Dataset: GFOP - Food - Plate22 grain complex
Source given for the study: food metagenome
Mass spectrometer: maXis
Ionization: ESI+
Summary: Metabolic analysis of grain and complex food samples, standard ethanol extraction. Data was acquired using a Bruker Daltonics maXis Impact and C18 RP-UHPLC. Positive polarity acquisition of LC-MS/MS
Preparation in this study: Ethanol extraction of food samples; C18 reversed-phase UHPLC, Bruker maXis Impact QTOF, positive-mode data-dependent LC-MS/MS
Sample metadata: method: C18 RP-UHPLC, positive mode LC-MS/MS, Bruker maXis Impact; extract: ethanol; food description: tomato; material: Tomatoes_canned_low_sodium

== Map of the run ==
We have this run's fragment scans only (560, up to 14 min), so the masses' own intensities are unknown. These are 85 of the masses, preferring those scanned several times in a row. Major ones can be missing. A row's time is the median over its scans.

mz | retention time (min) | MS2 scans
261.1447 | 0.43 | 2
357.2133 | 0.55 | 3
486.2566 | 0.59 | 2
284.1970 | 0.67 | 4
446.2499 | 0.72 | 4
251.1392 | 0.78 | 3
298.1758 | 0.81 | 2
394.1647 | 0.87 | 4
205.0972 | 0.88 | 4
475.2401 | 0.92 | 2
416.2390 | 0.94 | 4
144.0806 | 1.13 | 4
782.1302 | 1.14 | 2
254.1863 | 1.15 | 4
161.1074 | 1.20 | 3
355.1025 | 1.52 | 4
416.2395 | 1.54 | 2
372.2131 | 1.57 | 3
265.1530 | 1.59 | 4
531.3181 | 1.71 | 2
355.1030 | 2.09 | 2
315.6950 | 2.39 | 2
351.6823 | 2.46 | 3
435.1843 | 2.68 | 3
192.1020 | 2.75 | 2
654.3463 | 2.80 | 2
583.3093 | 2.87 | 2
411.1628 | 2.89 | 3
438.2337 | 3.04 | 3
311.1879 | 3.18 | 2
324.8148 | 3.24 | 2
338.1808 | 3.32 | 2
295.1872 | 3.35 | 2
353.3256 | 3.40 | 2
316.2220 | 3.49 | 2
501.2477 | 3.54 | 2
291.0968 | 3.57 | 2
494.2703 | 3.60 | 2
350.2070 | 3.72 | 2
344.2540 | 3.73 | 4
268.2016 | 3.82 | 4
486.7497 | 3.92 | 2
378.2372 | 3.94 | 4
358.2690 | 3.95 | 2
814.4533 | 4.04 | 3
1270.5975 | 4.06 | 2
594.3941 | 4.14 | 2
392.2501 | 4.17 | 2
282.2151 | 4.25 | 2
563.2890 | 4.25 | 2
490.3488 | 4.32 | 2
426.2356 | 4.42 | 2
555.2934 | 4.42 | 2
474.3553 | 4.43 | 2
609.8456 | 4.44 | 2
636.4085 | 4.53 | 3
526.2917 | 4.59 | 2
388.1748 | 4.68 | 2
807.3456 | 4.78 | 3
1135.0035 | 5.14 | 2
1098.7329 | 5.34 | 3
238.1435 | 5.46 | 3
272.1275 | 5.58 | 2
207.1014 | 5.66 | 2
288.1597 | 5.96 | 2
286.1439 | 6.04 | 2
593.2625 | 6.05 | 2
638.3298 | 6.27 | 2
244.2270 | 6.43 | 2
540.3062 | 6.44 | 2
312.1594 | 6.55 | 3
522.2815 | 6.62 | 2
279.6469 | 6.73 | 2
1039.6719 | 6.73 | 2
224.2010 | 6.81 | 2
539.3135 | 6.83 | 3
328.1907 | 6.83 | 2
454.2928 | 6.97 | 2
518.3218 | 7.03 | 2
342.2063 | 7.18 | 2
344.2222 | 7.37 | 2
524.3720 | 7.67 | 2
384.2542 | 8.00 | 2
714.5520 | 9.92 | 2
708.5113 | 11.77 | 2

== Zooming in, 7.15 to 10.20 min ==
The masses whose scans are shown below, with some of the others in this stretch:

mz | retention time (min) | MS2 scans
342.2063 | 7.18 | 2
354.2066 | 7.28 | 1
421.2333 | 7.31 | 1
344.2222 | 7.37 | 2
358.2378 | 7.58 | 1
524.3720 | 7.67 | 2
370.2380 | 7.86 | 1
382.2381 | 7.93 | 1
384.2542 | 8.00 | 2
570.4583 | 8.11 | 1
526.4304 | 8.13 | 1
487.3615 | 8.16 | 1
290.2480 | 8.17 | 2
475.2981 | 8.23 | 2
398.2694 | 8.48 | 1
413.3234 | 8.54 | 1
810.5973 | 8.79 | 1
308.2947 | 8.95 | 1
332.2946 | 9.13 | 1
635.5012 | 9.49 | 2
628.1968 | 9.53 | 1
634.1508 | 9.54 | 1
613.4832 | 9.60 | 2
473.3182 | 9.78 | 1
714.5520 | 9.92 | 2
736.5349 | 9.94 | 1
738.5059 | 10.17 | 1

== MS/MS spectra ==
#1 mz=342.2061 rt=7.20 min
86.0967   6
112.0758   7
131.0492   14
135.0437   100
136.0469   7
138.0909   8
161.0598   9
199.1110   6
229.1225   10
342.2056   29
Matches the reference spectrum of Pipernonaline. Formula C21H27NO3, ion [M+H]+, structure O1COc2ccc(C=CCCCCC=CC(=O)N3CCCCC3)cc21. A positional isomer or stereoisomer could give the same spectrum. Class: Organoheterocyclic compounds > Benzodioxoles.
Peak formulas, by exact mass:
- 342.2056: C21H28NO3+ precursor
- 229.1225: C15H17O2+ (piece *C=CCCCCC=Cc1ccc2c(c1)OCO2)
- 199.1110: C14H15O+ (loss of C7H13NO2)
- 161.0598: C10H9O2+ (piece *CC=Cc1ccc2c(c1)OCO2)
- 138.0909: C8H12NO+ (piece *C=CC(=O)N1CCCCC1)
- 135.0437: C8H7O2+
- 131.0492: C9H7O+
- 112.0758: C6H10NO+ (piece *C(=O)N1CCCCC1)
- 86.0967: C5H12N+ (piece *N1CCCCC1)

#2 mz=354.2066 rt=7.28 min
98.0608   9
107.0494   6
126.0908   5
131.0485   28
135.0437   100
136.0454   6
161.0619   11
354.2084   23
Tentative composition C22H28NO3+. Estimated probability 0.66.
Peak formulas, by exact mass:
- 354.2084: C22H28NO3+ precursor
- 135.0437: C8H7O2+
- 131.0485: C9H7O+
- 126.0908: C7H12NO+
- 107.0494: C7H7O+
- 98.0608: C5H8NO+

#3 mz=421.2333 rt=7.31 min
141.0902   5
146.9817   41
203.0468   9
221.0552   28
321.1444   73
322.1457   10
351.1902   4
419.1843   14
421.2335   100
Likely formula C18H39O7P ([M+Na]+, ion C18H39NaO7P+). Estimated probability 0.98.
Peak formulas, by exact mass:
- 421.2335: C18H39NaO7P+ precursor
- 351.1902: C14H33NaO6P+ (loss of C4H6O)
- 321.1444: C12H27NaO6P+ (loss of C6H12O)
- 221.0552: C6H15NaO5P+
- 146.9817: C2H5NaO4P+
- 141.0902: C8H13O2+
Possible structures for C18H39O7P [M+Na]+ (probability):
- 0.17 Tri(butoxyethyl)phosphate, CCCCOCCOP(=O)(OCCOCCCC)OCCOCCCC
- 0.83 not listed

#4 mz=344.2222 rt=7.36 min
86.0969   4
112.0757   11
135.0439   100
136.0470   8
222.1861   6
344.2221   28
Level 2: Piperolein B | C21H29NO3 | [M+H]+ | O=C(CCCCCCC=Cc1ccc2c(c1)OCO2)N1CCCCC1. Class: Organoheterocyclic compounds > Benzodioxoles.
Peak formulas, by exact mass:
- 344.2221: C21H30NO3+ precursor
- 222.1861: C14H24NO+ (piece *C=CCCCCCCC(=O)N1CCCCC1)
- 135.0439: C8H7O2+
- 112.0757: C6H10NO+ (piece *C(=O)N1CCCCC1)
- 86.0969: C5H12N+ (piece *N1CCCCC1)

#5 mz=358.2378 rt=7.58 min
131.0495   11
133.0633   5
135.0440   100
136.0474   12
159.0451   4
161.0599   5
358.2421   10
Ion formula C22H32NO3+; adduct and structure open. Estimated probability 1.00. Class: Benzodioxoles.
Peak formulas, by exact mass:
- 161.0599: C10H9O2+ (loss of C12H23NO)
- 135.0440: C8H7O2+
- 131.0495: C9H7O+

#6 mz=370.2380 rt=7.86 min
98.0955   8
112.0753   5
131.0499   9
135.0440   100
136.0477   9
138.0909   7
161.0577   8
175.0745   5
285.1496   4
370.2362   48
Ion formula C23H32NO3+; adduct and structure open. Estimated probability 1.00. Class: Benzodioxoles.
Peak formulas, by exact mass:
- 370.2362: C23H32NO3+ precursor
- 285.1496: C18H21O3+ (loss of C5H11N)
- 175.0745: C11H11O2+ (loss of C12H21NO)
- 138.0909: C8H12NO+
- 135.0440: C8H7O2+
- 131.0499: C9H7O+
- 112.0753: C6H10NO+
- 98.0955: C6H12N+

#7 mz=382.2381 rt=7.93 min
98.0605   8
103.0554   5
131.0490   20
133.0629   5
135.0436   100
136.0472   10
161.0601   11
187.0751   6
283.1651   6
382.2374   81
Ion formula C24H32NO3+; adduct and structure open. Estimated probability 1.00. Class: Benzodioxoles.
Peak formulas, by exact mass:
- 382.2374: C24H32NO3+ precursor
- 187.0751: C12H11O2+ (loss of C12H21NO)
- 161.0601: C10H9O2+
- 135.0436: C8H7O2+
- 131.0490: C9H7O+
- 98.0605: C5H8NO+

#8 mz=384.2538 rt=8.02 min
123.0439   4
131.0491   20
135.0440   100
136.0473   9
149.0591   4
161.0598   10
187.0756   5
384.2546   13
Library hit: guineensine; C24H33NO3; [M+H]+; CC(C)CNC(=O)C=CC=CCCCCCCC=Cc1ccc2c(c1)OCO2. Chain, branch and double-bond positions are not determined. Class: Organoheterocyclic compounds / Benzodioxoles.
Peak formulas, by exact mass:
- 384.2546: C24H34NO3+ precursor
- 187.0756: C12H11O2+ (loss of C12H23NO)
- 161.0598: C10H9O2+
- 149.0591: C9H9O2+
- 135.0440: C8H7O2+
- 131.0491: C9H7O+
- 123.0439: C7H7O2+

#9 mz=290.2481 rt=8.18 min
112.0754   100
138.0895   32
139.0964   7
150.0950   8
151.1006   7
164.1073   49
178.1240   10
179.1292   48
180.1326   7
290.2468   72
Tentatively the lipid FA 14:3 amide of piperidine (C19H31NO, [M+H]+). Estimated probability 0.54.
Peak formulas, by exact mass:
- 290.2468: C19H32NO+ precursor
- 179.1292: C11H17NO+•
- 164.1073: C10H14NO+ (loss of C9H18)
- 112.0754: C6H10NO+ (loss of C13H22)

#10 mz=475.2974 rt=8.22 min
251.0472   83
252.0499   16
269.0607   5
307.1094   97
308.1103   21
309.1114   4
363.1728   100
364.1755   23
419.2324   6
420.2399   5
Likely formula C28H43O4P ([M+H]+, ion C28H44O4P+). Estimated probability 0.90. Class: Organic phosphoric acids and derivatives.
Peak formulas, by exact mass:
- 419.2324: C24H36O4P+ (loss of C4H8)
- 363.1728: C20H28O4P+ (loss of C8H16)
- 307.1094: C16H20O4P+ (loss of C12H24)
- 251.0472: C12H12O4P+

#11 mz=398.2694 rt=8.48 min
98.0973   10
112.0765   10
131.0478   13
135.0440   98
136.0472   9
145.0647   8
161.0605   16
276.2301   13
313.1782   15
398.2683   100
[M+H]+ of C25H35NO3; a weak lead is O=C(C=CCCCCCCCCC=Cc1ccc2c(c1)OCO2)N1CCCCC1 or something close to it. Estimated probability 0.56. Class: Benzodioxoles.
Peak formulas, by exact mass:
- 398.2683: C25H36NO3+ precursor
- 313.1782: C20H25O3+ (loss of C5H11N)
- 145.0647: C10H9O+
- 135.0440: C8H7O2+
- 112.0765: C6H10NO+

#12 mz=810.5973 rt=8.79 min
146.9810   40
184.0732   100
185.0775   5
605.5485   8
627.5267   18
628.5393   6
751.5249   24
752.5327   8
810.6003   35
Ion formula C44H86NNaO8P+; adduct and structure open. Estimated probability 0.95. Class: Glycerophospholipids.
Peak formulas, by exact mass:
- 810.6003: C44H86NNaO8P+ precursor
- 751.5249: C41H77NaO8P+ (loss of C3H9N)
- 146.9810: C2H5NaO4P+

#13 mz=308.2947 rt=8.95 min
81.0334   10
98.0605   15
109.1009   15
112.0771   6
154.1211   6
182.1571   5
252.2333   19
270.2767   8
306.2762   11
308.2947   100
Ion formula C20H38NO+; adduct and structure open. This scan alone may not settle the call.

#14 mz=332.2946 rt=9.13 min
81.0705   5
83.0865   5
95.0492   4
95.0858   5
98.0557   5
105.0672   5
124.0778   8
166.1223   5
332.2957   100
Tentative composition C22H38NO+.

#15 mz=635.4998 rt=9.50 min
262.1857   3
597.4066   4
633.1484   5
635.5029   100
Tentative composition C37H70NaO6+. What was isolated is the M+2 isotope of that ion.

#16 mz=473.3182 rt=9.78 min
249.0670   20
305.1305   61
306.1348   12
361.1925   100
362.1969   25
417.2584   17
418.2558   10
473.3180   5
Likely formula C29H45O3P ([M+H]+, ion C29H46O3P+). Estimated probability 0.94. Class: Benzene and substituted derivatives.
Peak formulas, by exact mass:
- 473.3180: C29H46O3P+ precursor
- 361.1925: C21H30O3P+ (loss of C8H16)
- 305.1305: C17H22O3P+ (loss of C12H24)
- 249.0670: C13H14O3P+
Possible structures for C29H45O3P [M+H]+ (probability):
- 0.25 CC(C)(C)c1ccc(OP(C)(=O)Oc2ccc(C(C)(C)C)cc2C(C)(C)C)c(C(C)(C)C)c1
- 0.14 bis(2,4-ditert-butylphenyl) methyl phosphite, COP(Oc1ccc(C(C)(C)C)cc1C(C)(C)C)Oc1ccc(C(C)(C)C)cc1C(C)(C)C
- 0.11 Cc1cc(C(C)(C)C)c(OP(O)Oc2ccc(C(C)(C)C)cc2C(C)(C)C)c(C(C)(C)C)c1
- 0.50 not listed

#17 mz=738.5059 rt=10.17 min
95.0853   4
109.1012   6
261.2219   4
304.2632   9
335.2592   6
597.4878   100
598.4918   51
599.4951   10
Level 3: PE 36:5 | C41H72NO8P | [M+H]+.
Peak formulas, by exact mass:
- 598.4918: C35H69NO4P+ (loss of C6H4O4)
- 597.4878: C39H65O4+ (loss of C2H8NO4P)
- 335.2592: C21H35O3+
- 304.2632: C20H34NO+
- 261.2219: C18H29O+
- 109.1012: C8H13+
- 95.0853: C7H11+

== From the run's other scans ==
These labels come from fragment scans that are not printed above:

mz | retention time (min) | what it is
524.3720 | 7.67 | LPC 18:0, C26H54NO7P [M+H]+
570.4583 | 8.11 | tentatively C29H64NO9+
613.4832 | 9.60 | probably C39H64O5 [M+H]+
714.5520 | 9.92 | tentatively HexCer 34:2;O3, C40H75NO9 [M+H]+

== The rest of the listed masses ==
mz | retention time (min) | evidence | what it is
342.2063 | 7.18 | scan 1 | putatively Pipernonaline, C21H27NO3 [M+H]+
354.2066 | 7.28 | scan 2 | tentatively C22H28NO3+
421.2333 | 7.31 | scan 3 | probably C18H39O7P [M+Na]+
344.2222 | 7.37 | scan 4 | putatively Piperolein B, C21H29NO3 [M+H]+
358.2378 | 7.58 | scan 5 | C22H32NO3+
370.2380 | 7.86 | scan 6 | C23H32NO3+
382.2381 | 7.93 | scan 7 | C24H32NO3+
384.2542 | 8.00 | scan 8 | putatively guineensine or an isomer, C24H33NO3 [M+H]+
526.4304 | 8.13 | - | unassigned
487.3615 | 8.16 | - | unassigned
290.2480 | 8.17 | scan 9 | tentatively FA 14:3 amide of piperidine, C19H31NO [M+H]+
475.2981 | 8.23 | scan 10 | probably C28H43O4P [M+H]+
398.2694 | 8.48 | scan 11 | tentatively O=C(C=CCCCCCCCCC=Cc1ccc2c(c1)OCO2)N1CCCCC1 or an isomer, C25H35NO3 [M+H]+
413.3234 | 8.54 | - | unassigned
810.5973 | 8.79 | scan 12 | C44H86NNaO8P+
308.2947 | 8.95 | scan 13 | probably C20H38NO+
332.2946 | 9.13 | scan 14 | tentatively C22H38NO+
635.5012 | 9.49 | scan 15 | perhaps an isotope peak of C37H70NaO6+
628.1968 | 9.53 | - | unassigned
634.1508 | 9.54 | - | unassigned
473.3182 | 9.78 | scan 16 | probably C29H45O3P [M+H]+
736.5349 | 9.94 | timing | probably [M+Na]+ of the molecule that gives 714.5520 (tentatively HexCer 34:2;O3)
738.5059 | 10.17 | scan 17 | PE 36:5, C41H72NO8P [M+H]+

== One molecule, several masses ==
- At 9.92 min, 2 masses probably come from one molecule, tentatively HexCer 34:2;O3 (C40H75NO9): 714.5520 [M+H]+ and 736.5349 [M+Na]+.